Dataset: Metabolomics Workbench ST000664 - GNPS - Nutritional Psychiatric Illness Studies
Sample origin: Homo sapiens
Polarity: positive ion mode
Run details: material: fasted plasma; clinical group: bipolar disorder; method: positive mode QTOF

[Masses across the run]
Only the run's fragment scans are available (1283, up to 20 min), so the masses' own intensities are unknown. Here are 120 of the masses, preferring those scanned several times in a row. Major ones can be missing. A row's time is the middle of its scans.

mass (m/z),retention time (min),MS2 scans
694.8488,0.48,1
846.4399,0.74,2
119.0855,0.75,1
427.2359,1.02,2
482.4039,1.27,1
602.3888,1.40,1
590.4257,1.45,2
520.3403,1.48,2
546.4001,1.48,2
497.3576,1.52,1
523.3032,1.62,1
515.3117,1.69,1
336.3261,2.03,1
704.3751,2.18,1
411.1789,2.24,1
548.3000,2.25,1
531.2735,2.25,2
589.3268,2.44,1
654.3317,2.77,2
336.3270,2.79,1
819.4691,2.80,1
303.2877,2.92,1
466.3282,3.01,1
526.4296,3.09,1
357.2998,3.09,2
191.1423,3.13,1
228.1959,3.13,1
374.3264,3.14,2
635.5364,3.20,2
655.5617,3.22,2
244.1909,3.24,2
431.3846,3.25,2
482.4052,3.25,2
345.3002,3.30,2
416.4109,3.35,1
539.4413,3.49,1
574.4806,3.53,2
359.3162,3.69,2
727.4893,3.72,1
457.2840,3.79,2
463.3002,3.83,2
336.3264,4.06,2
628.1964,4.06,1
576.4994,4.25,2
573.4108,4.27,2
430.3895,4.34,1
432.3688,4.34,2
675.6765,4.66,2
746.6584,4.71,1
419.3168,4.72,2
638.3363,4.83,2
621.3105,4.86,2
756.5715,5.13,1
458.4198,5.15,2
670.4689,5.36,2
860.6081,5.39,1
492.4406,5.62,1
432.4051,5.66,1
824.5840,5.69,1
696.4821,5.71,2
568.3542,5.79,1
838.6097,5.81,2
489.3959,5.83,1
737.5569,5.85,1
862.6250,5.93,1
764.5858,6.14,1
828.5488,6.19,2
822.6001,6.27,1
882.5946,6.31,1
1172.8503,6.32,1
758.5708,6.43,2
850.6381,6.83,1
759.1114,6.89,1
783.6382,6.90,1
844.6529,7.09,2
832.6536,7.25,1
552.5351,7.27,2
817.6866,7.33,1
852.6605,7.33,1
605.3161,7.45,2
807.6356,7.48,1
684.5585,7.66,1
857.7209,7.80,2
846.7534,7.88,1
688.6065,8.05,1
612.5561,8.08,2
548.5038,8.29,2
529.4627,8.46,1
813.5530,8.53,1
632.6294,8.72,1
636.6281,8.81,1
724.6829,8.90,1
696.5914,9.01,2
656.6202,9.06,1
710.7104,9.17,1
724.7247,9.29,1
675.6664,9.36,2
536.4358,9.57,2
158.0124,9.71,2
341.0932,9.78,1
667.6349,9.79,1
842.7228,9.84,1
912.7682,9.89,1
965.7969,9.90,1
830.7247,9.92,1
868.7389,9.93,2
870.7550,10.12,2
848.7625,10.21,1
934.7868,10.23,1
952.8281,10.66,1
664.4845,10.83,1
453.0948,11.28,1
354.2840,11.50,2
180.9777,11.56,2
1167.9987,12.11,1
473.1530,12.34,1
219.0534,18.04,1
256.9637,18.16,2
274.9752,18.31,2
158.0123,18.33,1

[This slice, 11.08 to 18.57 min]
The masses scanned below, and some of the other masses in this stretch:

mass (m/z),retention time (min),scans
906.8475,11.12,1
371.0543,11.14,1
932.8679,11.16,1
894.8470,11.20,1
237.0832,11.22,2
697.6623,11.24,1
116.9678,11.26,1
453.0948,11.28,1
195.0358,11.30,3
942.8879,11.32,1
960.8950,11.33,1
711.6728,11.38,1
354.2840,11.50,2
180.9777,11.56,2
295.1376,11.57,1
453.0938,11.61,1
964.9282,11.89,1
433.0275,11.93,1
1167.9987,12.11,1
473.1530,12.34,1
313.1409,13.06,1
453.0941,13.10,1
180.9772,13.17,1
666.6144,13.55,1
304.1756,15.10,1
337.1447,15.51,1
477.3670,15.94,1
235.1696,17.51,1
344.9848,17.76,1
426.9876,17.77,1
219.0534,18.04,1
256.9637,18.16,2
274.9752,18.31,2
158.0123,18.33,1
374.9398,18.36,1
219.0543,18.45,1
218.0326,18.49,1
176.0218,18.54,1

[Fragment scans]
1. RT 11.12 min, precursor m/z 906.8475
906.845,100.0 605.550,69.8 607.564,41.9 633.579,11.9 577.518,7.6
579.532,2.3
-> Level 3: TG 54:1 | C57H108O6 | [M+NH4]+. Sum composition; the individual chains are not resolved.
Peaks: 577.518 = C37H69O4+ | 605.550 = C39H73O4+ | 607.564 = C39H75O4+ | 633.579 = C41H77O4+ | 906.845 = C57H112NO6+ precursor

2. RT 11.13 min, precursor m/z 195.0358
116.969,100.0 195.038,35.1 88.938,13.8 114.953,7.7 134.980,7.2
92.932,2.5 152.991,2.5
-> Likely inorganic or metal-containing ion. Estimated probability 0.80.

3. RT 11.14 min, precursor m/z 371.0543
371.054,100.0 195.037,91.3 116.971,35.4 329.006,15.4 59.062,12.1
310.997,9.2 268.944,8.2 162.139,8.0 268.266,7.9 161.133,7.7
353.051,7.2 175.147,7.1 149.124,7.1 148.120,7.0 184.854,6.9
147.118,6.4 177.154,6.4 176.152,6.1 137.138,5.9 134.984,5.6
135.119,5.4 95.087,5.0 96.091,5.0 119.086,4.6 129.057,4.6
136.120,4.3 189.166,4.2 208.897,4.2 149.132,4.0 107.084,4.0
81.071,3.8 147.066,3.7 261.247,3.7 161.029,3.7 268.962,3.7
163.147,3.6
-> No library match. Formula: undetermined. Low-mass fragments fit 161.133 C12H17+, 147.118 C11H15+, 95.087 C7H11+, 59.062 C2H7N2+.

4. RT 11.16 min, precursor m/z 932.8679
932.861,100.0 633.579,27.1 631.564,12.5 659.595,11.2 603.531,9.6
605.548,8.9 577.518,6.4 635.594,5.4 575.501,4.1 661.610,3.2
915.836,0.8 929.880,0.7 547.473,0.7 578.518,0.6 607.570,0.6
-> triacylglycerol; TG 56:2; C59H110O6; [M+NH4]+.
Peaks: 575.501 = C37H67O4+ | 577.518 = C37H69O4+ | 605.548 = C39H73O4+ | 631.564 = C41H75O4+ | 633.579 = C41H77O4+ | 659.595 = C43H79O4+ | 661.610 = C43H81O4+ | 932.861 = C59H114NO6+ precursor

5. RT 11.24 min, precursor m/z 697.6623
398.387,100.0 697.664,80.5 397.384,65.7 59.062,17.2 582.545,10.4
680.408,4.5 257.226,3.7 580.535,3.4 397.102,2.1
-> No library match. Tentative formulas, best first: C46H85N2O2+ 0.19.

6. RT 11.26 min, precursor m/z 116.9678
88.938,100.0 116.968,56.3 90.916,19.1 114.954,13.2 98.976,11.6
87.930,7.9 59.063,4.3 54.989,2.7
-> Likely inorganic or metal-containing ion. Estimated probability 0.80.

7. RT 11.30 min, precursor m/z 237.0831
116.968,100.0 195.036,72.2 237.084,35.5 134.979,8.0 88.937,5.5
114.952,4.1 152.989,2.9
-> Likely inorganic or metal-containing ion. Estimated probability 0.93.

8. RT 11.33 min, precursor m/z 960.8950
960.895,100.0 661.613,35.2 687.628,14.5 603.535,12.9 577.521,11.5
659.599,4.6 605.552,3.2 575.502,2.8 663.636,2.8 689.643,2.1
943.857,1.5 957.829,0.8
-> Lipid: TG 58:2 (C61H114O6, [M+NH4]+).
Peaks: 575.502 = C37H67O4+ | 577.521 = C37H69O4+ | 603.535 = C39H71O4+ | 605.552 = C39H73O4+ | 659.599 = C43H79O4+ | 661.613 = C43H81O4+ | 663.636 = C43H83O4+ | 687.628 = C45H83O4+ | 689.643 = C45H85O4+ | 960.895 = C61H118NO6+ precursor

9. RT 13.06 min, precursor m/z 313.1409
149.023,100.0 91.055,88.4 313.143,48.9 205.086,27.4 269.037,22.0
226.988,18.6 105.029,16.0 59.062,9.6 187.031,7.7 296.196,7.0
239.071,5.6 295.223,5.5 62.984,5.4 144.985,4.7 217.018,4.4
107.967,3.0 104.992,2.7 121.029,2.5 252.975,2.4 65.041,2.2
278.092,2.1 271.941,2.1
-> Tentatively Benzyl butyl phthalate, CCCCOC(=O)c1ccccc1C(=O)OCc1ccccc1 or a related isomer (C19H20O4, [M+H]+). This spectrum alone may not be enough to confirm it. Estimated probability 0.53.
Peaks: 91.055 = C7H7+ | 149.023 = C8H5O3+ | 205.086 = C12H13O3+ | 239.071 = C15H11O3+ | 313.143 = C19H21O4+ precursor

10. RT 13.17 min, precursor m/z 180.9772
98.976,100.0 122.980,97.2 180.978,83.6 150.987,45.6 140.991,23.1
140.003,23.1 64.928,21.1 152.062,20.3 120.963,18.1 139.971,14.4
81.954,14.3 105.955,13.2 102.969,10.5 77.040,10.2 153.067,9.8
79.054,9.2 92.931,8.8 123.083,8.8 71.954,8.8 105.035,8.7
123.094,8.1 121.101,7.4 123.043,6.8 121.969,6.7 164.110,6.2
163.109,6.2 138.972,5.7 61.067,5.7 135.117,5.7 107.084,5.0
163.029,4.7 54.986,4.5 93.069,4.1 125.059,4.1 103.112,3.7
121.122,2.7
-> Likely inorganic or metal-containing ion. Estimated probability 0.80.

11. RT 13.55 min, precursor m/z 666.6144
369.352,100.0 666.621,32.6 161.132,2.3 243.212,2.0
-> Fragments are those of a cholesteryl ester. Mass fits CE 18:2, C45H76O2, as [M+NH4]+. Double-bond position and branching are not determined.
Peaks: 369.352 = C27H45+ | 666.621 = C45H80NO2+ precursor

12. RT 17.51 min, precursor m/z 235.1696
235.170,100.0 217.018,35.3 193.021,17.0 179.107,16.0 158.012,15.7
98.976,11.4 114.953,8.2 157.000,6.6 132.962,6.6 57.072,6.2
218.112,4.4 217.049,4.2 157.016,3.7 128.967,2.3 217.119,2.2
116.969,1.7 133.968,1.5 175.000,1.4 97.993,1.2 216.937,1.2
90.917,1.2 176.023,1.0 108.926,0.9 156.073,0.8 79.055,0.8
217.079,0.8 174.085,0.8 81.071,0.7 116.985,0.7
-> Likely formula C15H22O2 ([M+H]+, ion C15H23O2+).

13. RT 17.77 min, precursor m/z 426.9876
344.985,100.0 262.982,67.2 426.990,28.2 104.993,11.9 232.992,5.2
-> Likely inorganic or metal-containing ion. Estimated probability 0.80.

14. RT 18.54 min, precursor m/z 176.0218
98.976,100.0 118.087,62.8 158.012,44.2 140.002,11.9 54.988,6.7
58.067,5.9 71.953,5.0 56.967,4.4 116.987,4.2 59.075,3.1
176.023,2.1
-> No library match. Formula: undetermined. Mass differences fit H2O to 158.012, 2 H2O to 140.002.

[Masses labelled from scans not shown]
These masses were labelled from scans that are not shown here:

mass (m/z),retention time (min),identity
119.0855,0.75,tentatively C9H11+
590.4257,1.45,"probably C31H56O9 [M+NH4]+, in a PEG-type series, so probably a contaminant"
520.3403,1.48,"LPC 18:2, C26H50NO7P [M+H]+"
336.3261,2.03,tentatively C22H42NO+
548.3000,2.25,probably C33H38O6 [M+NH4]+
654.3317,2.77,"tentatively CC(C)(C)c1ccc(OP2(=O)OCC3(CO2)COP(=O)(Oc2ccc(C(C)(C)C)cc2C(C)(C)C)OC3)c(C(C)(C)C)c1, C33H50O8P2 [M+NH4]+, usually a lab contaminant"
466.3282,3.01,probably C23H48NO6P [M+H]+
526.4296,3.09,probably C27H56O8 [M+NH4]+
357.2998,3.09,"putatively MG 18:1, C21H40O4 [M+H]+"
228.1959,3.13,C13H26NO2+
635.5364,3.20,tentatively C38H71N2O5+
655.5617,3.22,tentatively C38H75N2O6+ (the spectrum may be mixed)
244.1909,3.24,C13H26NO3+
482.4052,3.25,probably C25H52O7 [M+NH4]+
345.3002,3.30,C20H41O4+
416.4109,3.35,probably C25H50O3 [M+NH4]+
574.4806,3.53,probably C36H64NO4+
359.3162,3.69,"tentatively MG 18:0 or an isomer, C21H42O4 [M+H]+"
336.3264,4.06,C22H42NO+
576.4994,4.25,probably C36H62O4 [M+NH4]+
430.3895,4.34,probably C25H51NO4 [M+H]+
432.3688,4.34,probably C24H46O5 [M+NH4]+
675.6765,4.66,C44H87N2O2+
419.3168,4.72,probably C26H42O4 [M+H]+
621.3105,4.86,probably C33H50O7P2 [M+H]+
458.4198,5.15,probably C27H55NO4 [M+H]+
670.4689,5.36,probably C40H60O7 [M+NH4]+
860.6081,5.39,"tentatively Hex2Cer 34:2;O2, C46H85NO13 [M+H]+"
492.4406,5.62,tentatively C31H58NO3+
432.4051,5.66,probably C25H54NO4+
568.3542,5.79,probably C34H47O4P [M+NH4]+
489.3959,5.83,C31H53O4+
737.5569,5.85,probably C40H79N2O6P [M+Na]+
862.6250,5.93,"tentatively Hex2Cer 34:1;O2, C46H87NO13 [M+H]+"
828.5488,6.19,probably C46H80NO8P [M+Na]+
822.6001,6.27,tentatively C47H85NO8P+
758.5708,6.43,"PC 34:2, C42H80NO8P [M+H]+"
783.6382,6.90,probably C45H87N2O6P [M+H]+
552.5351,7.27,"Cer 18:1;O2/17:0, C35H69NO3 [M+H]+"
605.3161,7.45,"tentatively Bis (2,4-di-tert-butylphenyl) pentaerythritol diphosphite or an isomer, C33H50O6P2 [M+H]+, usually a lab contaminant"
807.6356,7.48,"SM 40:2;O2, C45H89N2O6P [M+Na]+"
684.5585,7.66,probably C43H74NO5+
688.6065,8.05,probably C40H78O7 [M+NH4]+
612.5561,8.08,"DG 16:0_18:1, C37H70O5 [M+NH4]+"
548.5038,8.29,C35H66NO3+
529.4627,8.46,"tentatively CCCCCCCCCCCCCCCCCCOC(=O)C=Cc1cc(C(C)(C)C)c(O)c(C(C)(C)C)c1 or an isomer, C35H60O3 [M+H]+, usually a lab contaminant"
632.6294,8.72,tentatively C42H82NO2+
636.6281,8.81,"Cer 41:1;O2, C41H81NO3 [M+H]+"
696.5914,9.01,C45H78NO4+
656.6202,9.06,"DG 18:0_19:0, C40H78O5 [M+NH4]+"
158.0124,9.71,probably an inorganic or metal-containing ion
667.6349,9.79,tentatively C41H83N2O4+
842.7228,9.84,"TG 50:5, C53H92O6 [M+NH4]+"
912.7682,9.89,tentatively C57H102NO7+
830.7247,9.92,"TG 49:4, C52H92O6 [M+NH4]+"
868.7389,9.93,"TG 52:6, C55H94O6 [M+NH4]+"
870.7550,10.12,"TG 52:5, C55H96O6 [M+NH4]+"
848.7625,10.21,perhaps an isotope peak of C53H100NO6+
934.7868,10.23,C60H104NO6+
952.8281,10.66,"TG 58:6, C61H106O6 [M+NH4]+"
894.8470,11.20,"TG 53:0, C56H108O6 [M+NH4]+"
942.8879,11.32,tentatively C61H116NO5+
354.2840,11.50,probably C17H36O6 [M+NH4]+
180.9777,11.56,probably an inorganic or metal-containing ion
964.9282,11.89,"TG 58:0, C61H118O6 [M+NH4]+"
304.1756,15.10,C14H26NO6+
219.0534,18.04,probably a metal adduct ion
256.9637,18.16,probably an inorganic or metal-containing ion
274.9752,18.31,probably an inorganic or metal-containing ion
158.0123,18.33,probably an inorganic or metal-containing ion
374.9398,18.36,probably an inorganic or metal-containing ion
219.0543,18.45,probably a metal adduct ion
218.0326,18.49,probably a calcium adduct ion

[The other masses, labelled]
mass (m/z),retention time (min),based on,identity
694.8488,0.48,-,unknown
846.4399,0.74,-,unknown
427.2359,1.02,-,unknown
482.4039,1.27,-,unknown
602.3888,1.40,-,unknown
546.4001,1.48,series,"likely an ethoxylated polymer, one of a series with steps of C2H4O"
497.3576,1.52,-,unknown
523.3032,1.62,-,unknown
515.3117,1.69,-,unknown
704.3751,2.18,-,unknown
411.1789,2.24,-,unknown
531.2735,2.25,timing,probably [M+H]+ of the molecule that gives 548.3000 (C33H38O6)
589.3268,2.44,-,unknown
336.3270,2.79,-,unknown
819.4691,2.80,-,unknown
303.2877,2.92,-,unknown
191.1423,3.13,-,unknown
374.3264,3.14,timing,probably [M+NH4]+ of the molecule that gives 357.2998 (putatively MG 18:1)
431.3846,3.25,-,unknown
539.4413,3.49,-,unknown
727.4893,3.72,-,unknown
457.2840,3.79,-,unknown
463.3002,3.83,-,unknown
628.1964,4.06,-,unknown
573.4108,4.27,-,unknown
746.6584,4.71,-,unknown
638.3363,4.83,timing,probably [M+NH4]+ of the molecule that gives 621.3105 (C33H50O7P2)
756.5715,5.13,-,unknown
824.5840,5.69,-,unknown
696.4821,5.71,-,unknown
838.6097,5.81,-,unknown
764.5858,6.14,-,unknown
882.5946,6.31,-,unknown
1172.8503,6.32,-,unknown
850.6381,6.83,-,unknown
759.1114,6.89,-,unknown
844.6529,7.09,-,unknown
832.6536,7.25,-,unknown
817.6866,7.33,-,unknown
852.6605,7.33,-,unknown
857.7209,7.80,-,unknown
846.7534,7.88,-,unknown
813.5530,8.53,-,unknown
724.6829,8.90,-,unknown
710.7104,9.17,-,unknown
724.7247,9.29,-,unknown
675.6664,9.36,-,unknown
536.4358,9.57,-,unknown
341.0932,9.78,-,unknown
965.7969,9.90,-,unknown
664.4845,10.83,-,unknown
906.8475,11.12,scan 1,"TG 54:1, C57H108O6 [M+NH4]+"
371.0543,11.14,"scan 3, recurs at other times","unknown (perhaps background, or a peak's tail)"
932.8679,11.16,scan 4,"TG 56:2, C59H110O6 [M+NH4]+"
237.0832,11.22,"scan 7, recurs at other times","probably an inorganic or metal-containing ion (perhaps background, or a peak's tail)"
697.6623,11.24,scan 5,unknown
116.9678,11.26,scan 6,probably an inorganic or metal-containing ion
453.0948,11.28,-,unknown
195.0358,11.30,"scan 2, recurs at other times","probably an inorganic or metal-containing ion (perhaps background, or a peak's tail)"
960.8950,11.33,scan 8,"TG 58:2, C61H114O6 [M+NH4]+"
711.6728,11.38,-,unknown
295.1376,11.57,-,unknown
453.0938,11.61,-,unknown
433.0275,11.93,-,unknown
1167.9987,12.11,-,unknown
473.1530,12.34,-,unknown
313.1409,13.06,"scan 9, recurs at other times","tentatively Benzyl butyl phthalate or an isomer, C19H20O4 [M+H]+, usually a lab contaminant (perhaps background, or a peak's tail)"
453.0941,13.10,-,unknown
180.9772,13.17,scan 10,probably an inorganic or metal-containing ion
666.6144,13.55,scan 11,"CE 18:2, C45H76O2 [M+NH4]+"
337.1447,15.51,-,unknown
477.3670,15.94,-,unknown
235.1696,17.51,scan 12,probably C15H22O2 [M+H]+
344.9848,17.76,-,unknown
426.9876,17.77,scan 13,probably an inorganic or metal-containing ion
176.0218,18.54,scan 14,unknown

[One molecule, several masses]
- At 2.25 min, 2 masses probably come from one molecule, C33H38O6: 548.3000 [M+NH4]+ and 531.2735 [M+H]+.
- At 3.09 min, 2 masses probably come from one molecule, putatively MG 18:1 (C21H40O4): 357.2998 [M+H]+ and 374.3264 [M+NH4]+.
- At 4.86 min, 2 masses probably come from one molecule, C33H50O7P2: 621.3105 [M+H]+ and 638.3363 [M+NH4]+.